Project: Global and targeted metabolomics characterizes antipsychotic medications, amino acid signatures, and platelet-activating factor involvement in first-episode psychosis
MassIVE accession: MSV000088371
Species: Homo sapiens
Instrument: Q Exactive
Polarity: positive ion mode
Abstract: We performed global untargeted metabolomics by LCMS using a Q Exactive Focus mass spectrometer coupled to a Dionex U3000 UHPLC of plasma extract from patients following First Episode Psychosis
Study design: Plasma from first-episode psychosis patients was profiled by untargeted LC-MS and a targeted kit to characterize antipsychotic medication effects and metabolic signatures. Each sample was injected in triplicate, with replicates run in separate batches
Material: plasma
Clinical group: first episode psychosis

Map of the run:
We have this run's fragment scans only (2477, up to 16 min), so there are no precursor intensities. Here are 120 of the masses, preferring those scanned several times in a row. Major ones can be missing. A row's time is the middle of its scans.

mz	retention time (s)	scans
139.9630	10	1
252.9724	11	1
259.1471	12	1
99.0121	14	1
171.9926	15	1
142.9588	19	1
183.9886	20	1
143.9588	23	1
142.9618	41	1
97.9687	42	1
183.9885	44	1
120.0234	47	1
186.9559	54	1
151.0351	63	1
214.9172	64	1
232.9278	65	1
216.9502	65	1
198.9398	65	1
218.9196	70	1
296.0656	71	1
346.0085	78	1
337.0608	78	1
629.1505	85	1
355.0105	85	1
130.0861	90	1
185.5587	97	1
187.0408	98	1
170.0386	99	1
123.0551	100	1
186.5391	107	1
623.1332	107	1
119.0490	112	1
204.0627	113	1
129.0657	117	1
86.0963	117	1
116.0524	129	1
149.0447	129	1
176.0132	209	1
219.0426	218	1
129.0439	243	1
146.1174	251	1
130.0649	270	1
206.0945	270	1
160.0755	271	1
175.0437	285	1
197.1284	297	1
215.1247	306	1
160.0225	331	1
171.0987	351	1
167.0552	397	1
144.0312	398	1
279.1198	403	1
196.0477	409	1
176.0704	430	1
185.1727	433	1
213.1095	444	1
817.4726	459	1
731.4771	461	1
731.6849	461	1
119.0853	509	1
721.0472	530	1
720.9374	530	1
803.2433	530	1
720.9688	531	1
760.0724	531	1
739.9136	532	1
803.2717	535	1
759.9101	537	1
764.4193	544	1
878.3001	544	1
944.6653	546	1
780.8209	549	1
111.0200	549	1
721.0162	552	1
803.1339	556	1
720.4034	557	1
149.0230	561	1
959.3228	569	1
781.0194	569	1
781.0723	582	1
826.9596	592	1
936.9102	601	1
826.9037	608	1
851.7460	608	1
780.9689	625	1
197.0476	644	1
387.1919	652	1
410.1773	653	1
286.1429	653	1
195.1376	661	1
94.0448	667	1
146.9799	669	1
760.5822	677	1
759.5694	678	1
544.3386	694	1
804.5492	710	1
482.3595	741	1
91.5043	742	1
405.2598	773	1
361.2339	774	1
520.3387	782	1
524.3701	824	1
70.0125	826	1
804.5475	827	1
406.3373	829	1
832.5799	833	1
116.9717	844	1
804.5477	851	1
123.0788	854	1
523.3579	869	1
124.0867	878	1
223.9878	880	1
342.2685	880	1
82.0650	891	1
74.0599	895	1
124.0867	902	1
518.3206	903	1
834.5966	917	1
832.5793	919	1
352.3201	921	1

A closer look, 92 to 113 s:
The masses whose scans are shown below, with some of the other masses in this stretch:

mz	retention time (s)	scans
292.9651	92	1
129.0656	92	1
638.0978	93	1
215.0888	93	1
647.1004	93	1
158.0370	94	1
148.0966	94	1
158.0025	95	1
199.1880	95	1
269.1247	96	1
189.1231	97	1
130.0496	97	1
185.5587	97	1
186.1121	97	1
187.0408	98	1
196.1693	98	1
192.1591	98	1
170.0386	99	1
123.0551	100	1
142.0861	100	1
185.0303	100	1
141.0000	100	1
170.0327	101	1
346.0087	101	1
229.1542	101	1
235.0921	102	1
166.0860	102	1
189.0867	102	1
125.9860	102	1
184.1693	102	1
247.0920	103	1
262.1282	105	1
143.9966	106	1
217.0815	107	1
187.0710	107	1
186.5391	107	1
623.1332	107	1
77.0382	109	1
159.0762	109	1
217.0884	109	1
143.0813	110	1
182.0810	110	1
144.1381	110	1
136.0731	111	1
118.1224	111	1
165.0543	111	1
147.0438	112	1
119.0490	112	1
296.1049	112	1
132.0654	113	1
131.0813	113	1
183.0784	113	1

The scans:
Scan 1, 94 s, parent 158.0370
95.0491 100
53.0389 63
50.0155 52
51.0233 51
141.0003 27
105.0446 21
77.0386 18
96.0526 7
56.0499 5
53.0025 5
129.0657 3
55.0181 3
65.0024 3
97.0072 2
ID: Small ions: 95.0491 C6H7O+, 77.0386 C6H5+, 56.0499 C3H6N+, 53.0389 C4H5+, 51.0233 C4H3+. Tentative formulas, best first: C7H9ClNO+ 0.15. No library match.

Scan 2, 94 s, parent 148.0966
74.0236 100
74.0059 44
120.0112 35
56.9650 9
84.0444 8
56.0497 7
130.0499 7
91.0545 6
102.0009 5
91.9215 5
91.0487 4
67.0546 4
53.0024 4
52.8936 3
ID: Ion formula C6H14NO3+; adduct and structure open. This scan alone may not settle the call.
Peak assignments: 84.0444 = C4H6NO+; 74.0236 = C2H4NO2+ loss of C4H10O; 67.0546 = C5H7+; 56.0497 = C3H6N+ loss of C3H8O3

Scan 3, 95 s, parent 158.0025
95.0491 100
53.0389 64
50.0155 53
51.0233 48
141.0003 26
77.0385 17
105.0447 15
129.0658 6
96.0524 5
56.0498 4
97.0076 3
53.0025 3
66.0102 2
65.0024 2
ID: Small ions: 53.0389 C4H5+, 51.0233 C4H3+. Formula: undetermined. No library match.

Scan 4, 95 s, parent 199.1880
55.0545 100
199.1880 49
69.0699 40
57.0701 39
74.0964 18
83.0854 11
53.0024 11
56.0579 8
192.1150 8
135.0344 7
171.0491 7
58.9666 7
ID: Small ions: 74.0964 C4H12N+. Formula: undetermined. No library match.

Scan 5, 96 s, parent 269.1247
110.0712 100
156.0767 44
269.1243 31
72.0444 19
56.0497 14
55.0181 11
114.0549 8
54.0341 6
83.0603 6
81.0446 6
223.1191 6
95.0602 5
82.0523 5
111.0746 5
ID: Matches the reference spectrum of N-Acetyl-L-carnosine. Formula C11H16N4O4, ion [M+H]+, structure CC(=O)NCCC(=O)NC(Cc1cnc[nH]1)C(=O)O.
Peak assignments: 269.1243 = precursor; 223.1191 = C10H15N4O2+ loss of CH2O2; 156.0767 = C6H10N3O2+ loss of C5H7NO2; 114.0549 = C5H8NO2+ loss of C6H9N3O2; 110.0712 = C5H8N3+ histidine immonium; 95.0602 = C5H7N2+ loss of C6H10N2O4; 83.0603 = C4H7N2+ loss of C7H10N2O4; 81.0446 = C4H5N2+ loss of C7H12N2O4; 72.0444 = C3H6NO+ loss of C8H11N3O3; 56.0497 = C3H6N+; 55.0181 = C3H3O+

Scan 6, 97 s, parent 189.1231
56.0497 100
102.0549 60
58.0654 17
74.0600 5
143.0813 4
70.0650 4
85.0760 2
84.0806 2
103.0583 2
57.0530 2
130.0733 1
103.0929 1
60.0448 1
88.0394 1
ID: Likely formula C8H16N2O3 ([M+H]+, ion C8H17N2O3+).
Peak assignments: 143.0813 = C6H11N2O2+ loss of C2H6O; 102.0549 = C4H8NO2+ loss of C4H9NO; 74.0600 = C3H8NO+ loss of C5H9NO2; 58.0654 = C3H8N+ loss of C5H9NO3; 56.0497 = C3H6N+ loss of C5H11NO3

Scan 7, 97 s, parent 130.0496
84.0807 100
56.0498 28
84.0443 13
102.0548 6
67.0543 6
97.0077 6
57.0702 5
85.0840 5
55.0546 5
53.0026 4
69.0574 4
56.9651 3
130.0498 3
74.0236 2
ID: Ion formula C5H8NO3+; adduct and structure open. Much of the strong signal is not assigned to this ion.

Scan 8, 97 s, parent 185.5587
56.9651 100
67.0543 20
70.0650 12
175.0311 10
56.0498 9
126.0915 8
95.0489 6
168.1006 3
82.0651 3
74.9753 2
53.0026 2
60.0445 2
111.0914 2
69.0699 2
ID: Formula: undetermined. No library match.

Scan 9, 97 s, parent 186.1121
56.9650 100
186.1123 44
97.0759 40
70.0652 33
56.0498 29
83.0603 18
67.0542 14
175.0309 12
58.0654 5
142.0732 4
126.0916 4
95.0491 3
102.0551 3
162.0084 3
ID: Ion formula probably C9H16NO3+. This scan alone may not settle the call. Much of the strong signal is not assigned to this ion.

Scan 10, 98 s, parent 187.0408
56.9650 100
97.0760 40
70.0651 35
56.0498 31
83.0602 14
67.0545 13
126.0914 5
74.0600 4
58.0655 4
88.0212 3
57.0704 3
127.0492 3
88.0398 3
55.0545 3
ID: Small ions: 67.0545 C5H7+. Formula: undetermined. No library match.

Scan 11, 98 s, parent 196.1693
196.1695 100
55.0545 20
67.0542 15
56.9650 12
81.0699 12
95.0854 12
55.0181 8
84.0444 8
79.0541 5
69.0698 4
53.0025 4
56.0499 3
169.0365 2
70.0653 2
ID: Likely formula C12H21NO ([M+H]+, ion C12H22NO+).
Peak assignments: 196.1695 = precursor; 95.0854 = C7H11+ loss of C5H11NO; 84.0444 = C4H6NO+ loss of C8H16; 81.0699 = C6H9+ loss of C6H13NO; 79.0541 = C6H7+ loss of C6H15NO; 70.0653 = C4H8N+ loss of C8H14O; 69.0698 = C5H9+ loss of C7H13NO; 67.0542 = C5H7+ loss of C7H15NO; 56.0499 = C3H6N+ loss of C9H16O; 55.0545 = C4H7+ loss of C8H15NO; 55.0181 = C3H3O+ loss of C9H19N; 53.0025 = C3HO+ loss of C9H21N

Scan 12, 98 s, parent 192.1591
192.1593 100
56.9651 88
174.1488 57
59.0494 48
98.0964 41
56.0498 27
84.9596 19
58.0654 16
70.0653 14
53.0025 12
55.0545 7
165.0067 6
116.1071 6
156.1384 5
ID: Best structure, with high confidence: Triisopropanolamine, CC(O)CN(CC(C)O)CC(C)O (C9H21NO3, [M+H]+).
Candidates for C9H21NO3 [M+H]+, with the chance of each: 94% Triisopropanolamine, CC(O)CN(CC(C)O)CC(C)O; 6% not listed
Peak assignments: 192.1593 = precursor; 174.1488 = C9H20NO2+ loss of H2O; 156.1384 = C9H18NO+ loss of 2 H2O; 116.1071 = C6H14NO+ loss of C3H8O2; 98.0964 = C6H12N+; 70.0653 = C4H8N+; 59.0494 = C3H7O+ loss of C6H15NO2; 58.0654 = C3H8N+ loss of C6H14O3; 56.0498 = C3H6N+; 55.0545 = C4H7+; 53.0025 = C3HO+

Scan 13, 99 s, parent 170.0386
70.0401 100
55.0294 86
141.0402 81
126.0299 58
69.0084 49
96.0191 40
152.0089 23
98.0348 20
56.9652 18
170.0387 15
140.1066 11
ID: Likely Uric acid, O=c1[nH]c(=O)c2[nH]c(O)nc2[nH]1 (C5H4N4O3, [M+H]+). The selected precursor is its M+1 isotope peak.

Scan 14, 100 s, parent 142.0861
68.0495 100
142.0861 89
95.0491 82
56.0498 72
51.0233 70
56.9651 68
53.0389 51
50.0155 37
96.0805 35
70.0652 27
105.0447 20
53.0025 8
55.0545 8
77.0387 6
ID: Ion formula C7H12NO2+; adduct and structure open.
Candidates for C7H11NO2 [M+H]+, with the chance of each: 5% 2-aminohept-6-ynoic acid, C#CCCCC(N)C(=O)O; 5% 2-(prop-2-ynylamino)butanoic acid, C#CCNC(CC)C(=O)O; 90% not listed
Peak assignments: 142.0861 = precursor; 96.0805 = C6H10N+ loss of CH2O2; 95.0491 = C6H7O+ loss of CH5NO; 77.0387 = C6H5+; 70.0652 = C4H8N+ loss of C3H4O2; 68.0495 = C4H6N+ loss of C3H6O2; 56.0498 = C3H6N+ loss of C4H6O2; 55.0545 = C4H7+ loss of C3H5NO2; 53.0389 = C4H5+ loss of C3H7NO2; 53.0025 = C3HO+ loss of C4H11NO; 51.0233 = C4H3+ loss of C3H9NO2; 50.0155 = C4H2+•

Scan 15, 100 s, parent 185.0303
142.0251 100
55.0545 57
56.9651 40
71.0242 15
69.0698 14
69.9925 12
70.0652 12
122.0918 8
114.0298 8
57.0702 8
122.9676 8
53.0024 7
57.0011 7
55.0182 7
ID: Likely formula C5H4N4O4 ([M+H]+, ion C5H5N4O4+). This scan alone may not settle the call.
Candidates for C5H4N4O4 [M+H]+, with the chance of each: 33% 5-Hydroxyisourate, O=C1N=C(O)C2(O)NC(O)=NC2=N1; 20% 1,3,6,8-Tetraazaspiro[4.4]nonane-2,4,7,9-tetrone, O=C1NC(=O)C2(N1)NC(=O)NC2=O; 9% 4-hydroxy-3,9-dihydropurine-2,6,8-trione, O=C1N=C2C(=O)NC(=O)NC2(O)N1; 6% O=C1NC(=O)C23NC(=O)NC2(N1)O3; 6% 8,8-dihydroxy-3H-purine-2,6-dione, O=c1[nH]c(=O)c2c([nH]1)=NC(O)(O)N=2; 26% not listed
Peak assignments: 142.0251 = C4H4N3O3+ loss of HNCO; 114.0298 = C3H4N3O2+ loss of C2HNO2; 71.0242 = C2H3N2O+ loss of C3H2N2O3; 69.9925 = C2NO2+ loss of C3H5N3O2; 55.0182 = C3H3O+ loss of C2H2N4O3; 53.0024 = C3HO+ loss of C2H4N4O3

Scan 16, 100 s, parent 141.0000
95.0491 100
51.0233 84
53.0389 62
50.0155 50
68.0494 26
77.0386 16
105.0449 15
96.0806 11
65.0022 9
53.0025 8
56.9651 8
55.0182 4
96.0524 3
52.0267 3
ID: Ion formula C6H5O2S+; adduct and structure open.
Peak assignments: 77.0386 = C6H5+ loss of O2S; 65.0022 = C4HO+ loss of C2H4OS; 53.0389 = C4H5+ loss of C2O2S; 53.0025 = C3HO+ loss of C3H4OS; 51.0233 = C4H3+ loss of C2H2O2S; 50.0155 = C4H2+•

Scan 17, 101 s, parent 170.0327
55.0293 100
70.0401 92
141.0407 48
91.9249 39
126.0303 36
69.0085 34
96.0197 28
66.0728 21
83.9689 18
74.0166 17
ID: Small ions: 69.0085 C2HN2O+, 55.0293 C2H3N2+. Formula: undetermined. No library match.

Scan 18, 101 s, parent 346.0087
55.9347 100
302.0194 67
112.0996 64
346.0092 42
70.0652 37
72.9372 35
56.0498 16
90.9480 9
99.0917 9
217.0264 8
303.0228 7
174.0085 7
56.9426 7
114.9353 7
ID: Probably not a sample metabolite as such: iron adduct ion, FeC10H14N2O8+.

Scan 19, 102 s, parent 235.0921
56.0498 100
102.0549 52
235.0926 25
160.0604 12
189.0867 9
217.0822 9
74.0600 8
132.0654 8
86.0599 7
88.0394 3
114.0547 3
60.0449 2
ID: Likely Ethylenediaminetriacetic acid, O=C(O)CNCCN(CC(=O)O)CC(=O)O (C8H14N2O6, [M+H]+).
Candidates for C8H14N2O6 [M+H]+, with the chance of each: 71% Ethylenediaminetriacetic acid, O=C(O)CNCCN(CC(=O)O)CC(=O)O; 29% not listed
Peak assignments: 235.0926 = precursor; 217.0822 = C8H13N2O5+ loss of H2O; 189.0867 = C7H13N2O4+ loss of CH2O2; 160.0604 = C6H10NO4+ loss of C2H5NO2; 132.0654 = C5H10NO3+ loss of C3H5NO3; 102.0549 = C4H8NO2+ loss of C4H7NO4; 86.0599 = C4H8NO+ loss of C4H7NO5; 74.0600 = C3H8NO+ loss of C5H7NO5; 56.0498 = C3H6N+ loss of C5H9NO6

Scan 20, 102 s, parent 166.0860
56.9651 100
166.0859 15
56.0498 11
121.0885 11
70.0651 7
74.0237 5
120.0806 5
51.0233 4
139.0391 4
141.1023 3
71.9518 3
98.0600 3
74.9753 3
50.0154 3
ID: Ion formula probably C9H12NO2+. Much of the strong signal is not assigned to this ion.

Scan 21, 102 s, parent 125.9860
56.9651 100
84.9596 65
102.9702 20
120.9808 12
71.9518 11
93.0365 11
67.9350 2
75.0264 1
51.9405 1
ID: Reads as inorganic or metal-containing ion.

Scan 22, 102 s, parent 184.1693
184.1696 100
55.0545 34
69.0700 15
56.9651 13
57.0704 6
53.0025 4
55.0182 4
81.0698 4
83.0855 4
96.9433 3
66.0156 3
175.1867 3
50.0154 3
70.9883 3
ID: Ion formula probably C11H22NO+. This scan alone may not settle the call.
Peak assignments: 184.1696 = precursor; 83.0855 = C6H11+ loss of C5H11NO; 81.0698 = C6H9+ loss of C5H13NO; 69.0700 = C5H9+ loss of C6H13NO; 57.0704 = C4H9+ loss of C7H13NO; 55.0545 = C4H7+ loss of C7H15NO; 55.0182 = C3H3O+ loss of C8H19N; 53.0025 = C3HO+

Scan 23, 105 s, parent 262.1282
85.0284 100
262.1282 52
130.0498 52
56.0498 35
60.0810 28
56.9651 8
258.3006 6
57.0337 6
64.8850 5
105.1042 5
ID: acylcarnitine; CAR 4:1;O2; C11H19NO6; [M+H]+.
Peak assignments: 262.1282 = precursor; 130.0498 = C5H8NO3+ loss of C6H12O3; 85.0284 = C4H5O2+ loss of C7H15NO4; 60.0810 = C3H10N+; 57.0337 = C3H5O+; 56.0498 = C3H6N+

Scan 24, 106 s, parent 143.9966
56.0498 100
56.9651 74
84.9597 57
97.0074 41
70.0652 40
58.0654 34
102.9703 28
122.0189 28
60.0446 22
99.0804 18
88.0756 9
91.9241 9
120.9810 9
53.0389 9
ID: Formula: undetermined. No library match.

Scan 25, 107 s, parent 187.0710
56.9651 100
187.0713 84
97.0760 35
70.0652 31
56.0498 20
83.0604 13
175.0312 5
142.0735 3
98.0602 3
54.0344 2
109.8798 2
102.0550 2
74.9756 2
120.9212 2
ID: Ion formula C7H11N2O4+; adduct and structure open. This scan alone may not settle the call.

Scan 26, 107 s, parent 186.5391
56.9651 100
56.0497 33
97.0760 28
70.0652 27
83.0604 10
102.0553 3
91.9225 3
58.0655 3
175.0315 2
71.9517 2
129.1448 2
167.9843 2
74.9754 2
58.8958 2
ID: Reads as inorganic or metal-containing ion. This scan alone may not settle the call.

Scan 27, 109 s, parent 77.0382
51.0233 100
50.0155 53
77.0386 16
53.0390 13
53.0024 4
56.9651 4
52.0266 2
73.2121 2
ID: Ion formula probably C6H5+.
Peak assignments: 77.0386 = precursor; 51.0233 = C4H3+ loss of C2H2; 50.0155 = C4H2+•

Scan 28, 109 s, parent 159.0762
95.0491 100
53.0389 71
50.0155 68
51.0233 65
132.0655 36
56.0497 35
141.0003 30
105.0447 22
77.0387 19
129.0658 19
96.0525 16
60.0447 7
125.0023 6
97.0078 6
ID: Ion formula probably C6H11N2O3+. Another ion of the same compound would help confirm this.
Peak assignments: 132.0655 = C5H10NO3+ loss of HCN; 129.0658 = C5H9N2O2+ loss of CH2O; 105.0447 = C6H5N2+ loss of 3 H2O; 60.0447 = C2H6NO+ loss of C4H5NO2; 56.0497 = C3H6N+ loss of C3H5NO3; 53.0389 = C4H5+ loss of C2H6N2O3; 51.0233 = C4H3+ loss of C2H8N2O3; 50.0155 = C4H2+•

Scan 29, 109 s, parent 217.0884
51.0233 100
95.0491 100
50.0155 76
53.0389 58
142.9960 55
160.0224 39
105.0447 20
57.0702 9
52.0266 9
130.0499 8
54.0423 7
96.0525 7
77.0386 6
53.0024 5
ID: Small ions: 95.0491 C6H7O+, 57.0702 C4H9+, 53.0389 C4H5+, 51.0233 C4H3+. Tentative formulas, best first: C10H17O3S+ 0.24. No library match.

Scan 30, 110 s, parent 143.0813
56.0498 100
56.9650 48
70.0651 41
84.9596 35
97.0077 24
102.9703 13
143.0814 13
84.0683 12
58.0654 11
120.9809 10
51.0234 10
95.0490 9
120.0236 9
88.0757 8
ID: Ion formula C6H11N2O2+; adduct and structure open.
Peak assignments: 143.0814 = precursor; 88.0757 = C4H10NO+ loss of C2HNO; 70.0651 = C4H8N+ loss of C2H3NO2; 58.0654 = C3H8N+ loss of C3H3NO2; 56.0498 = C3H6N+ loss of C3H5NO2; 51.0234 = C4H3+ loss of C2H8N2O2

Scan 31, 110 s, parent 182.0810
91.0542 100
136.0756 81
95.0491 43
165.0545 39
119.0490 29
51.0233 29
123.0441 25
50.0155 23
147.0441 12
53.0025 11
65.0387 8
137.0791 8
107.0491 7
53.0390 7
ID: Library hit: Tyrosine; C9H11NO3; [M+H]+; NC(Cc1ccc(O)cc1)C(=O)O.
Peak assignments: 165.0545 = C9H9O3+ loss of NH3; 147.0441 = C9H7O2+ loss of H2O + NH3; 136.0756 = C8H10NO+ tyrosine immonium; 123.0441 = C7H7O2+ loss of C2H5NO; 119.0490 = C8H7O+ loss of CH5NO2; 107.0491 = C7H7O+ hydroxybenzyl; 95.0491 = C6H7O+ loss of C3H5NO2; 91.0542 = C7H7+ benzyl/tropylium; 65.0387 = C5H5+ loss of C4H7NO3

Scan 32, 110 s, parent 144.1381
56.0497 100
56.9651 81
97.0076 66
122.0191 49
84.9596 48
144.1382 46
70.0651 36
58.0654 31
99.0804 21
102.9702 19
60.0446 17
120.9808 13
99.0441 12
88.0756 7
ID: Ion formula probably C8H18NO+. The call may need more than this one scan. Much of the strong signal is not assigned to this ion.

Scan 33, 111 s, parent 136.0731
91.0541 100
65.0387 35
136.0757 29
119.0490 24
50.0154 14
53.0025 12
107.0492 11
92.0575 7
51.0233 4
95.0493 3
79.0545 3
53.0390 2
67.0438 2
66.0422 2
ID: Ion formula C8H10NO+; adduct and structure open.
Peak assignments: 136.0757 = precursor; 119.0490 = C8H7O+ loss of NH3; 107.0492 = C7H7O+ loss of CH3N; 91.0541 = C7H7+ loss of CH3NO; 65.0387 = C5H5+ loss of C3H5NO; 53.0025 = C3HO+ loss of C5H9N; 51.0233 = C4H3+ loss of C4H7NO; 50.0154 = C4H2+•

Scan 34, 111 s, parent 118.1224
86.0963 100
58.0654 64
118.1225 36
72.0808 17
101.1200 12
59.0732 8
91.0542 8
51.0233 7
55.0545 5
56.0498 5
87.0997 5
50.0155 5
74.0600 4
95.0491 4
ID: Ion formula C6H16NO+; adduct and structure open.
Candidates for C6H15NO [M+H]+, with the chance of each: 10% N,N-diethylethanamine oxide, CC[N+]([O-])(CC)CC; 90% not listed
Peak assignments: 118.1225 = precursor; 86.0963 = C5H12N+ loss of CH4O; 74.0600 = C3H8NO+ loss of C3H8; 72.0808 = C4H10N+ loss of C2H6O; 58.0654 = C3H8N+ loss of C3H8O; 56.0498 = C3H6N+; 55.0545 = C4H7+

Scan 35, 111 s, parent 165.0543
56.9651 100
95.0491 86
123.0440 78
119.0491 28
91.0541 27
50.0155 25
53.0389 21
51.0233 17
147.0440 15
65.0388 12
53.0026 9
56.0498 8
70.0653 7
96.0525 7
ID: Appears at about the same time as scan 31, and together they fit one molecule, C9H11NO3, as [M+H]+ there and [M+H-NH3]+ here. So this ion is probably C9H9O3+.
Peak assignments: 147.0440 = C9H7O2+ loss of H2O; 123.0440 = C7H7O2+ loss of C2H2O; 119.0491 = C8H7O+ loss of CH2O2; 95.0491 = C6H7O+ loss of C3H2O2; 91.0541 = C7H7+ loss of C2H2O3; 65.0388 = C5H5+ loss of C4H4O3; 53.0389 = C4H5+ loss of C5H4O3; 53.0026 = C3HO+ loss of C6H8O2; 51.0233 = C4H3+ loss of C5H6O3; 50.0155 = C4H2+•

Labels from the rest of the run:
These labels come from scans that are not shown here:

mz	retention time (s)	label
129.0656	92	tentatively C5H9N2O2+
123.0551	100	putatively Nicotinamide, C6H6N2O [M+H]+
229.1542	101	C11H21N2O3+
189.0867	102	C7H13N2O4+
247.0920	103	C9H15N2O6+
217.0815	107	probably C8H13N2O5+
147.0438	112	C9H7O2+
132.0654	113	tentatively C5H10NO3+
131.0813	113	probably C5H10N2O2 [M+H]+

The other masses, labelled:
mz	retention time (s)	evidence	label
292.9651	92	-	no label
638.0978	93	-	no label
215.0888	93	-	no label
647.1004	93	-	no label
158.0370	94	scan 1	no label
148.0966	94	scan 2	probably C6H14NO3+
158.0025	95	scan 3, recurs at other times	no label (perhaps background, or a peak's tail)
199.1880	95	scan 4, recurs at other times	no label (perhaps background, or a peak's tail)
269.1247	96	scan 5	putatively N-Acetyl-L-carnosine, C11H16N4O4 [M+H]+
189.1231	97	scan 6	probably C8H16N2O3 [M+H]+
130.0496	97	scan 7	probably C5H8NO3+ (the spectrum may be mixed)
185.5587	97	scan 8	no label
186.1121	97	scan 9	tentatively C9H16NO3+ (the spectrum may be mixed)
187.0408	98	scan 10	no label
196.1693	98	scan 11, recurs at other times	probably C12H21NO [M+H]+ (perhaps background, or a peak's tail)
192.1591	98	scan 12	Triisopropanolamine, C9H21NO3 [M+H]+, usually a lab contaminant
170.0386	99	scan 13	perhaps an isotope peak of C5H5N4O3+
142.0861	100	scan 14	C7H12NO2+
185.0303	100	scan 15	probably C5H4N4O4 [M+H]+
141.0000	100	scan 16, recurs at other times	C6H5O2S+ (perhaps background, or a peak's tail)
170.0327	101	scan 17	no label
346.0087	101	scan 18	probably an iron adduct ion
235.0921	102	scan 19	likely Ethylenediaminetriacetic acid, C8H14N2O6 [M+H]+
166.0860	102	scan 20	tentatively C9H12NO2+ (the spectrum may be mixed)
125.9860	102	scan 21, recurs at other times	probably an inorganic or metal-containing ion (perhaps background, or a peak's tail)
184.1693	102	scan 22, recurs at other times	tentatively C11H22NO+ (perhaps background, or a peak's tail)
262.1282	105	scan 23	CAR 4:1;O2, C11H19NO6 [M+H]+
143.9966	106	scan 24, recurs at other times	no label (perhaps background, or a peak's tail)
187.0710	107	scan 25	probably C7H11N2O4+
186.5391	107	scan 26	probably an inorganic or metal-containing ion
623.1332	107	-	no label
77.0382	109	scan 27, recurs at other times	tentatively C6H5+ (perhaps background, or a peak's tail)
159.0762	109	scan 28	tentatively C6H11N2O3+
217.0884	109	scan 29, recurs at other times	no label (perhaps background, or a peak's tail)
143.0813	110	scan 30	C6H11N2O2+
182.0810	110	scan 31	putatively Tyrosine, C9H11NO3 [M+H]+
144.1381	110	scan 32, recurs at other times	tentatively C8H18NO+ (the spectrum may be mixed) (perhaps background, or a peak's tail)
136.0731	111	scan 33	C8H10NO+
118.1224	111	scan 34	C6H16NO+
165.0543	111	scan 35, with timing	probably [M+H-NH3]+ of the molecule that gives 182.0810 (putatively Tyrosine)
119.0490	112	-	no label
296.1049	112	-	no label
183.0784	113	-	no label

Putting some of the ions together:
- At 110 s, 2 masses probably come from one molecule, putatively Tyrosine (C9H11NO3): 182.0810 [M+H]+ and 165.0543 [M+H-NH3]+.